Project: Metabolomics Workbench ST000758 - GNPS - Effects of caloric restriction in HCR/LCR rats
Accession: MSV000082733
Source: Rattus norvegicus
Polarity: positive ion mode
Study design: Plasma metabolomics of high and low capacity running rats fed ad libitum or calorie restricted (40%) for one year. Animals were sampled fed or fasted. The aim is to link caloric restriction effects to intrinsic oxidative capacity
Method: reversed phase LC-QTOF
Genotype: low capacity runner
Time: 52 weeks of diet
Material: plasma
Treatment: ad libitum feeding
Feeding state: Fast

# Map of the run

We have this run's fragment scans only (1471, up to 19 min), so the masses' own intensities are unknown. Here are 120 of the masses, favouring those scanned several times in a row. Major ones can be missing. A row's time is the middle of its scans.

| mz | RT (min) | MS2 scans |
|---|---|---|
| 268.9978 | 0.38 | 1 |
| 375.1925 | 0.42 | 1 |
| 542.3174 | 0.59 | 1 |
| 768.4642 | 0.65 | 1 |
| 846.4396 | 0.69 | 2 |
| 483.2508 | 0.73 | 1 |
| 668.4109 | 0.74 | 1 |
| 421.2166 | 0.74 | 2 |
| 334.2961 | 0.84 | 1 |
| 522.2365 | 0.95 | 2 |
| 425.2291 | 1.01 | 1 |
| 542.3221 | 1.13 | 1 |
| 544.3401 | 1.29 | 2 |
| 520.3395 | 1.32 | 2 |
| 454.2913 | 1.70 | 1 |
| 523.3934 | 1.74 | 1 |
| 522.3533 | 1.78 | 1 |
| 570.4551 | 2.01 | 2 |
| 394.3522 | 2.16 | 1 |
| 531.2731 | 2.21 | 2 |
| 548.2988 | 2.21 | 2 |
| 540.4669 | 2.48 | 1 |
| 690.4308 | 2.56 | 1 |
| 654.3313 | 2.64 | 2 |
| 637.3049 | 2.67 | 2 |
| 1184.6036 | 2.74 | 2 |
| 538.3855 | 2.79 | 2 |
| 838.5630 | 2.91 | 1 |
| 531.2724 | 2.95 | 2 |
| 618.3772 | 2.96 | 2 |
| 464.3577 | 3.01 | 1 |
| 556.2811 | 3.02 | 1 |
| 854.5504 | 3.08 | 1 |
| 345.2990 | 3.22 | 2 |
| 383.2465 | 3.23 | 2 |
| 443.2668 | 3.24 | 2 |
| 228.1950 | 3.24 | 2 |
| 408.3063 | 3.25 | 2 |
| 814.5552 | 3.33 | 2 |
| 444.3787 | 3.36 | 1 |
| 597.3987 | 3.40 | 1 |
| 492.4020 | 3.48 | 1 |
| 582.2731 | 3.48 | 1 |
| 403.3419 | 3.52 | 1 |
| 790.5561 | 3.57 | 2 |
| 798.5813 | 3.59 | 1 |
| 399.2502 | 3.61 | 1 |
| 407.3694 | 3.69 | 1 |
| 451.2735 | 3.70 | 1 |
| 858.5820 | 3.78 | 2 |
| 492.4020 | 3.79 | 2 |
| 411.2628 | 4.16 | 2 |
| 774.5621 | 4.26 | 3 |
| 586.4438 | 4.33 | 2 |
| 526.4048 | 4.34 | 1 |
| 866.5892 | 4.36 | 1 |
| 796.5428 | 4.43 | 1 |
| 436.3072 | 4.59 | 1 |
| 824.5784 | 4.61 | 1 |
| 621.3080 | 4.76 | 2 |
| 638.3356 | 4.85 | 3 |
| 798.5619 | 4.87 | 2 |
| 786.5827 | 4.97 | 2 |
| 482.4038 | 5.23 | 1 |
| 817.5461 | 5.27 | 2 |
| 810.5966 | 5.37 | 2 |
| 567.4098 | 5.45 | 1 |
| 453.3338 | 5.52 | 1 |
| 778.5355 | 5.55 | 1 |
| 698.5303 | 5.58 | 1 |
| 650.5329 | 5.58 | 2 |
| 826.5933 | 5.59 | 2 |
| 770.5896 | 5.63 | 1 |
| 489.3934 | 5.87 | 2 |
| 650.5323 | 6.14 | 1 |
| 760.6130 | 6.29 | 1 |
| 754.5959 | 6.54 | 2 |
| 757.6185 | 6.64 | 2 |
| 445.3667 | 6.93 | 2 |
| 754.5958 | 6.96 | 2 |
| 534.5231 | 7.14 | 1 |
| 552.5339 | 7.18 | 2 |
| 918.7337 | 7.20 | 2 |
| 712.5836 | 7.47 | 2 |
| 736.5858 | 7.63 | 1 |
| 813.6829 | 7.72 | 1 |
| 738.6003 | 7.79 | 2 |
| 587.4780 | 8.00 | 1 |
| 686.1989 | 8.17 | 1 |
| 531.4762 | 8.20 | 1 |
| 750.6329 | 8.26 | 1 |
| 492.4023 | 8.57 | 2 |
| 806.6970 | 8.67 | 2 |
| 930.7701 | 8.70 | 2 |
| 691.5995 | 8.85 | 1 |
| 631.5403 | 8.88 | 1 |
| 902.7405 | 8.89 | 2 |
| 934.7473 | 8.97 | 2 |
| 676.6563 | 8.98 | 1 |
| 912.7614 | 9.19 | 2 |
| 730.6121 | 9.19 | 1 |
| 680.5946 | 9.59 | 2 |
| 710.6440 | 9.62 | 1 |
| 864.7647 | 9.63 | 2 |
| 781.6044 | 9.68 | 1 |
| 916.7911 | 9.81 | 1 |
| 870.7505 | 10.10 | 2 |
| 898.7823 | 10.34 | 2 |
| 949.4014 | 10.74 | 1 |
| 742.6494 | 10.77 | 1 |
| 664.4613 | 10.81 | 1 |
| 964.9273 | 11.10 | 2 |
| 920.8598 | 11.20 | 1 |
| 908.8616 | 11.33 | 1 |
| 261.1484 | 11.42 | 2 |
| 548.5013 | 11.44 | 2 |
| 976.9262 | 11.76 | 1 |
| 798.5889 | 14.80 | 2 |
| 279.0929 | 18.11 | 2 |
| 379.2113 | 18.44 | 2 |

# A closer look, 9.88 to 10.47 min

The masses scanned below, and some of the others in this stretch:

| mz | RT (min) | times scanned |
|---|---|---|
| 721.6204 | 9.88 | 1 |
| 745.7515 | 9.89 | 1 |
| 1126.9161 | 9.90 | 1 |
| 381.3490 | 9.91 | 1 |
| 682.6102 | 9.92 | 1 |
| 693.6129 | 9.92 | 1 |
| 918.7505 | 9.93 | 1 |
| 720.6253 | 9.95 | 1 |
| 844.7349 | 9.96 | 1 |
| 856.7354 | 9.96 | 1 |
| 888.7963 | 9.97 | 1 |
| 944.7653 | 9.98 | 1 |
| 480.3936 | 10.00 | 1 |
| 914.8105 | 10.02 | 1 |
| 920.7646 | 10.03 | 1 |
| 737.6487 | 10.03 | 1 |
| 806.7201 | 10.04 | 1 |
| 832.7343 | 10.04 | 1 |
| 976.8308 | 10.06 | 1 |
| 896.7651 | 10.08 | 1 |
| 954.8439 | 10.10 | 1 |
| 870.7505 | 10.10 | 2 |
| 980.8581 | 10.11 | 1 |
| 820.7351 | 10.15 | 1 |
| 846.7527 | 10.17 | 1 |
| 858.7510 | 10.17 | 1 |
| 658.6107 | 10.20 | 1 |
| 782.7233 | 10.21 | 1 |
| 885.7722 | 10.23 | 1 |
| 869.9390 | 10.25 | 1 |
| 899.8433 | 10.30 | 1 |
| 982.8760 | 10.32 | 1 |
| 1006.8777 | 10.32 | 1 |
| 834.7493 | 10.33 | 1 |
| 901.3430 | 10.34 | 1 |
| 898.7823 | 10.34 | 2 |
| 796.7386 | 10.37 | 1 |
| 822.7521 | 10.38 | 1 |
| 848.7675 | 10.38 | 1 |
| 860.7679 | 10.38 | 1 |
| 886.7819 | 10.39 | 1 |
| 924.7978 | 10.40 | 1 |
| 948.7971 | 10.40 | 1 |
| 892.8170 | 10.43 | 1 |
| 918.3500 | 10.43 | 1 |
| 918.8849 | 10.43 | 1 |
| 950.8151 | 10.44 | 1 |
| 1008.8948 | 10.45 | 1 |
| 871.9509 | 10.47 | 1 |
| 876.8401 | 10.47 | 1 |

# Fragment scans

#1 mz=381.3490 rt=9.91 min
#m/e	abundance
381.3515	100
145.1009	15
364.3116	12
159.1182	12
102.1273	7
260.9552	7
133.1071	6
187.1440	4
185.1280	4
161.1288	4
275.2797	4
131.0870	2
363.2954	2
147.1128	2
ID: Low-mass fragments fit 145.1009 C11H13+, 102.1273 C6H16N+.

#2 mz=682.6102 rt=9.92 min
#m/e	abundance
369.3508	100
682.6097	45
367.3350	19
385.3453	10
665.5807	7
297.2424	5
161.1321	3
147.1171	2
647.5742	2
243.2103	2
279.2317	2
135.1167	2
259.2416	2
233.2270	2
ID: Lipid CE 18:2;O (C45H76O3, [M+NH4]+); chains and positions are not fixed.

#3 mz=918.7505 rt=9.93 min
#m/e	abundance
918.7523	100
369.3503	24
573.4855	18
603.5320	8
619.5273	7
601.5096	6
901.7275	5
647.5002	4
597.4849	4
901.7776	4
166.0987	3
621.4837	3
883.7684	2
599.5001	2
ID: The ion is C59H100NO6+. Likely class: Glycerolipids.

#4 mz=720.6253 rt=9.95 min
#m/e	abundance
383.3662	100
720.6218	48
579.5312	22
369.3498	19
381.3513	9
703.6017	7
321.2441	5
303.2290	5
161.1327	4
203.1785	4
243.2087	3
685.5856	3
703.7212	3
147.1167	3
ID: C48H82NO3+; most likely C48H78O3 as [M+NH4]+. No structure assigned. This scan alone may not settle the call.

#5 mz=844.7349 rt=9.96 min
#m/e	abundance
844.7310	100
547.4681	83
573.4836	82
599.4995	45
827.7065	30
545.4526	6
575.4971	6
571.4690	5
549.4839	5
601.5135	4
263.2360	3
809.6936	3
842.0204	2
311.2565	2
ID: [M+NH4]+ of TG 50:4, C53H94O6 (rule-based lipid annotation).

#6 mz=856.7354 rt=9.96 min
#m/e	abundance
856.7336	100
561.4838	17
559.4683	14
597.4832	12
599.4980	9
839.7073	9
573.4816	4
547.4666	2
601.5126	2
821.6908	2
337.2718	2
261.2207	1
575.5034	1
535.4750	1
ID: [M+NH4]+ of TG 51:5, C54H94O6 (rule-based lipid annotation).

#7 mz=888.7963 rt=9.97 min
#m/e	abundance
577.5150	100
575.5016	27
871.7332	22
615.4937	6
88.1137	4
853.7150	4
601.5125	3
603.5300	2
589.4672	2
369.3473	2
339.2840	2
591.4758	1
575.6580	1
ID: triacylglycerol; TG 53:3; C56H102O6; [M+NH4]+.

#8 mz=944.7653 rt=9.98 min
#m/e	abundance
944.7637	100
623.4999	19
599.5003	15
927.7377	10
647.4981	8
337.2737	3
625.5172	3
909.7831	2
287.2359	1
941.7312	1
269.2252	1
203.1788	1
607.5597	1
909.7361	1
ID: [M+NH4]+ of TG 58:10, C61H98O6 (rule-based lipid annotation). Sum composition; the individual chains are not resolved.

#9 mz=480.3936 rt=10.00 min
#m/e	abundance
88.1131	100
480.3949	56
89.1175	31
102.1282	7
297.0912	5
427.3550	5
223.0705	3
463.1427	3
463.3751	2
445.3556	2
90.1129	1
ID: Low-mass fragments fit 102.1282 C6H16N+, 88.1131 C5H14N+.

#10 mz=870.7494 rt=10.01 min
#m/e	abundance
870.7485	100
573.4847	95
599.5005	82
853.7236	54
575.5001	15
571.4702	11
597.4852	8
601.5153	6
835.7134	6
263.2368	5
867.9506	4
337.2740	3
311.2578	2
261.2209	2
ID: triacylglycerol; TG 52:5; C55H96O6; [M+NH4]+. Sum composition; the individual chains are not resolved.

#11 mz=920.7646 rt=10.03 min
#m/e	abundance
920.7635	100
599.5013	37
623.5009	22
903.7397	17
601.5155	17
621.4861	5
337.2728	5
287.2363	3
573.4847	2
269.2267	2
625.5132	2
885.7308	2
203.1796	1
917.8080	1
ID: Lipid: TG 56:8 (C59H98O6, [M+NH4]+). Only the total of carbons and double bonds is known.

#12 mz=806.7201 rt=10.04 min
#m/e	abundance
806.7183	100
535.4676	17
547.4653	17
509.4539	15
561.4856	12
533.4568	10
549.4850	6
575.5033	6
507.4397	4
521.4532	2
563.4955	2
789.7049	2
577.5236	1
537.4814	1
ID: [M+NH4]+ of TG 47:2, C50H92O6 (rule-based lipid annotation).

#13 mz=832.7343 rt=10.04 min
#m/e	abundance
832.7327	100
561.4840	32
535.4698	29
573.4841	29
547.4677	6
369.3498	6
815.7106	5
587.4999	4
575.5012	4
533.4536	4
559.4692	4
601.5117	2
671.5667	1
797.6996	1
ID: Lipid: TG 49:3 (C52H94O6, [M+NH4]+).

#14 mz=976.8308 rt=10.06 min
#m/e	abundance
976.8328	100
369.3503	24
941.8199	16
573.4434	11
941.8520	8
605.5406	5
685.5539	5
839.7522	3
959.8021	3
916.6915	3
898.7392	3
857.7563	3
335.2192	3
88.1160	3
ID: The ion is C63H110NO6+. Likely class: Glycerolipids.

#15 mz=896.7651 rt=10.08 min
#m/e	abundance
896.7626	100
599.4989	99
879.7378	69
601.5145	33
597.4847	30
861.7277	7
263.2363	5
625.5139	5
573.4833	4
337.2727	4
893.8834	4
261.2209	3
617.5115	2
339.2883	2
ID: Lipid: TG 54:6 (C57H98O6, [M+NH4]+). Sum composition; the individual chains are not resolved.

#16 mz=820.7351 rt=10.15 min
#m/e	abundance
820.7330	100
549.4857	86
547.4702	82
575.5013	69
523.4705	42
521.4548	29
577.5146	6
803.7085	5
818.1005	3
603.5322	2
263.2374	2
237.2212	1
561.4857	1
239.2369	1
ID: [M+NH4]+ of TG 48:2, C51H94O6 (rule-based lipid annotation).

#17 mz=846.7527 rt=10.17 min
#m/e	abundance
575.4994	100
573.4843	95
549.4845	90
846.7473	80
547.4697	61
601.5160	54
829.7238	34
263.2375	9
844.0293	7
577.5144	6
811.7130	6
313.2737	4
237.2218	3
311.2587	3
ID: triacylglycerol; TG 50:3; C53H96O6; [M+NH4]+.

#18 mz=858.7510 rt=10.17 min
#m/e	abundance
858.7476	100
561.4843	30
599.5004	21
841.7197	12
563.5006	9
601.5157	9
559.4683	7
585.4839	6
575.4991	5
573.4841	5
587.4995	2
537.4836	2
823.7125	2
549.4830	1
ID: The ion is C54H100NO6+. Likely class: Glycerolipids.

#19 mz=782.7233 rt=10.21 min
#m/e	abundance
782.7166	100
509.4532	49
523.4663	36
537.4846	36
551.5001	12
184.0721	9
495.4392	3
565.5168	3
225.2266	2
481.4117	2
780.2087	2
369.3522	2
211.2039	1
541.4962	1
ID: Level 3: TG 45:0 | C48H92O6 | [M+NH4]+.

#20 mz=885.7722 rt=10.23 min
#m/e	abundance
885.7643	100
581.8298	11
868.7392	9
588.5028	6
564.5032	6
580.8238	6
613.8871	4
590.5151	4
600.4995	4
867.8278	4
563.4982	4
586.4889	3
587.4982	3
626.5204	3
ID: Ion formula probably C56H102NO6+. The selected precursor is its M+1 isotope peak.

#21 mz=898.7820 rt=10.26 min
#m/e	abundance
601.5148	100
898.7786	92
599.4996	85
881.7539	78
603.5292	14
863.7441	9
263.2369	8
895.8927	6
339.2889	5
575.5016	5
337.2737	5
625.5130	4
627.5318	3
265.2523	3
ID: [M+NH4]+ of TG 54:5, C57H100O6 (rule-based lipid annotation).

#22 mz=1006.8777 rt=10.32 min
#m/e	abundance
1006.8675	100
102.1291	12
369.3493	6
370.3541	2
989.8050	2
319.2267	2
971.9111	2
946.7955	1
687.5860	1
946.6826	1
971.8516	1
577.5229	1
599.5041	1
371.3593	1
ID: Ion formula probably C65H116NO6+. This scan alone may not settle the call.

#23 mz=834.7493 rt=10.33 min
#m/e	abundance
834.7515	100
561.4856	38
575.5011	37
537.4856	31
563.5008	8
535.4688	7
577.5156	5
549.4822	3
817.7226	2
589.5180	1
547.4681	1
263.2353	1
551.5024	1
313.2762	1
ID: [M+NH4]+ of TG 49:2, C52H96O6 (rule-based lipid annotation).

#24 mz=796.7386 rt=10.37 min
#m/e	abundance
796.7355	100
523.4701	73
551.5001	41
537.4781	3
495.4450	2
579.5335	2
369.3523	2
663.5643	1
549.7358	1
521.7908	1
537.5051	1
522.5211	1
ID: [M+NH4]+ of TG 46:0, C49H94O6 (rule-based lipid annotation). Only the total of carbons and double bonds is known.

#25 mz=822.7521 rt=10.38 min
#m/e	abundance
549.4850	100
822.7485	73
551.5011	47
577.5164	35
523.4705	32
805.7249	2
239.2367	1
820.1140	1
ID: Lipid: TG 48:1 (C51H96O6, [M+NH4]+).

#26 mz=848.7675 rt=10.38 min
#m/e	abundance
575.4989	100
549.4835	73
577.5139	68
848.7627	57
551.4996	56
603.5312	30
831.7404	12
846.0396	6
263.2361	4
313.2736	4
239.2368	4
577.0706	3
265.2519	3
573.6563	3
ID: Level 3: TG 50:2 | C53H98O6 | [M+NH4]+. Sum composition; the individual chains are not resolved.

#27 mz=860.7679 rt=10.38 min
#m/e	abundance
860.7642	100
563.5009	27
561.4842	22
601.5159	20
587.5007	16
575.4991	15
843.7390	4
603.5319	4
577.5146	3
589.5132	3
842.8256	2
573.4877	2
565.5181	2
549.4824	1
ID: Level 3: TG 51:3 | C54H98O6 | [M+NH4]+.

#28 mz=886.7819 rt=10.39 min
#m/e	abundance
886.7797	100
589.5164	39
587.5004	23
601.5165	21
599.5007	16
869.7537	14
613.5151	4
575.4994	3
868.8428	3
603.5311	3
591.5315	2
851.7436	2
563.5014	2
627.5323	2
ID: [M+NH4]+ of TG 53:4, C56H100O6 (rule-based lipid annotation).

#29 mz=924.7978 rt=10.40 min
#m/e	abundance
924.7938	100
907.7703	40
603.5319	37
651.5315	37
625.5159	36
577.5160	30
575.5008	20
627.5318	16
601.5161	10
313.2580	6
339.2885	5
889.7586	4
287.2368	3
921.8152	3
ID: [M+NH4]+ of TG 56:6, C59H102O6 (rule-based lipid annotation).

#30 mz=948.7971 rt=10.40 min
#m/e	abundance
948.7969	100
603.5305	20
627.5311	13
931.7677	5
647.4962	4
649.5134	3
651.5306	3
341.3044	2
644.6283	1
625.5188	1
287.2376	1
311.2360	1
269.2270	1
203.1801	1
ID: The ion is C61H106NO6+.

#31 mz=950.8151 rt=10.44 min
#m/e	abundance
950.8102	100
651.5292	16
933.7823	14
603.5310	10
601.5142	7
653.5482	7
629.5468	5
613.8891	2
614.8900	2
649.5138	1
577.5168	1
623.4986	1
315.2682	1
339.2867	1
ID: The ion is C61H108NO6+.

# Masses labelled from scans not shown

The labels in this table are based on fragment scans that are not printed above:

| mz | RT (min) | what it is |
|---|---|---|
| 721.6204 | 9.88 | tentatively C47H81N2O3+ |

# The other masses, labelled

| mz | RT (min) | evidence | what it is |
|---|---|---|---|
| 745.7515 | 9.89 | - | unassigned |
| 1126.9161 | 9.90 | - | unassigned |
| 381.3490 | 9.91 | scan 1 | unassigned |
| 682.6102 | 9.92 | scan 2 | CE 18:2;O, C45H76O3 [M+NH4]+ |
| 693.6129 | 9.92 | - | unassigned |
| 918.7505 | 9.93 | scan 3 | C59H100NO6+ |
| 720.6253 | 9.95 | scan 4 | probably C48H78O3 [M+NH4]+ |
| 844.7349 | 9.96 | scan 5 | TG 50:4, C53H94O6 [M+NH4]+ |
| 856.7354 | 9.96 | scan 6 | TG 51:5, C54H94O6 [M+NH4]+ |
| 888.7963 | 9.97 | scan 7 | TG 53:3, C56H102O6 [M+NH4]+ |
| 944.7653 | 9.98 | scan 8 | TG 58:10, C61H98O6 [M+NH4]+ |
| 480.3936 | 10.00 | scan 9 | unassigned |
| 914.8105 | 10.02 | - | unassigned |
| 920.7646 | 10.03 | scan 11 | TG 56:8, C59H98O6 [M+NH4]+ |
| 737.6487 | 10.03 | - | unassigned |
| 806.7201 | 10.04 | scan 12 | TG 47:2, C50H92O6 [M+NH4]+ |
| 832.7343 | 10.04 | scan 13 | TG 49:3, C52H94O6 [M+NH4]+ |
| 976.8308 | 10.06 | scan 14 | C63H110NO6+ |
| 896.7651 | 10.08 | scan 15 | TG 54:6, C57H98O6 [M+NH4]+ |
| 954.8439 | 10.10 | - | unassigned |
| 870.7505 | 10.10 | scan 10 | TG 52:5, C55H96O6 [M+NH4]+ |
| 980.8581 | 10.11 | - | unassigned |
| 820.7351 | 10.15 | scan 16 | TG 48:2, C51H94O6 [M+NH4]+ |
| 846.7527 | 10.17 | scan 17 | TG 50:3, C53H96O6 [M+NH4]+ |
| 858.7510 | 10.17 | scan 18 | C54H100NO6+ |
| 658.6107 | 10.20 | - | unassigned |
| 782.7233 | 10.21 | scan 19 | TG 45:0, C48H92O6 [M+NH4]+ |
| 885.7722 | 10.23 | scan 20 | perhaps an isotope peak of C56H102NO6+ |
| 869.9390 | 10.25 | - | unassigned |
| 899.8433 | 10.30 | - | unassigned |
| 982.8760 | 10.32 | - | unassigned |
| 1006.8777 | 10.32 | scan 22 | tentatively C65H116NO6+ |
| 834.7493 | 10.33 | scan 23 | TG 49:2, C52H96O6 [M+NH4]+ |
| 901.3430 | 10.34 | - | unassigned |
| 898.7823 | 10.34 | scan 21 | TG 54:5, C57H100O6 [M+NH4]+ |
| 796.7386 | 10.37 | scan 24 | TG 46:0, C49H94O6 [M+NH4]+ |
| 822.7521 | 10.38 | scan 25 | TG 48:1, C51H96O6 [M+NH4]+ |
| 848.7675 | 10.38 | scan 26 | TG 50:2, C53H98O6 [M+NH4]+ |
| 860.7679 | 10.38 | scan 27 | TG 51:3, C54H98O6 [M+NH4]+ |
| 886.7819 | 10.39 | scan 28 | TG 53:4, C56H100O6 [M+NH4]+ |
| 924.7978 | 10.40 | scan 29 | TG 56:6, C59H102O6 [M+NH4]+ |
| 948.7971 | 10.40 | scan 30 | C61H106NO6+ |
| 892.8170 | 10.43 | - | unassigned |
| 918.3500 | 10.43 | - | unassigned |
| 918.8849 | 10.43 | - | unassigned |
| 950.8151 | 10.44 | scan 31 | probably C61H108NO6+ |
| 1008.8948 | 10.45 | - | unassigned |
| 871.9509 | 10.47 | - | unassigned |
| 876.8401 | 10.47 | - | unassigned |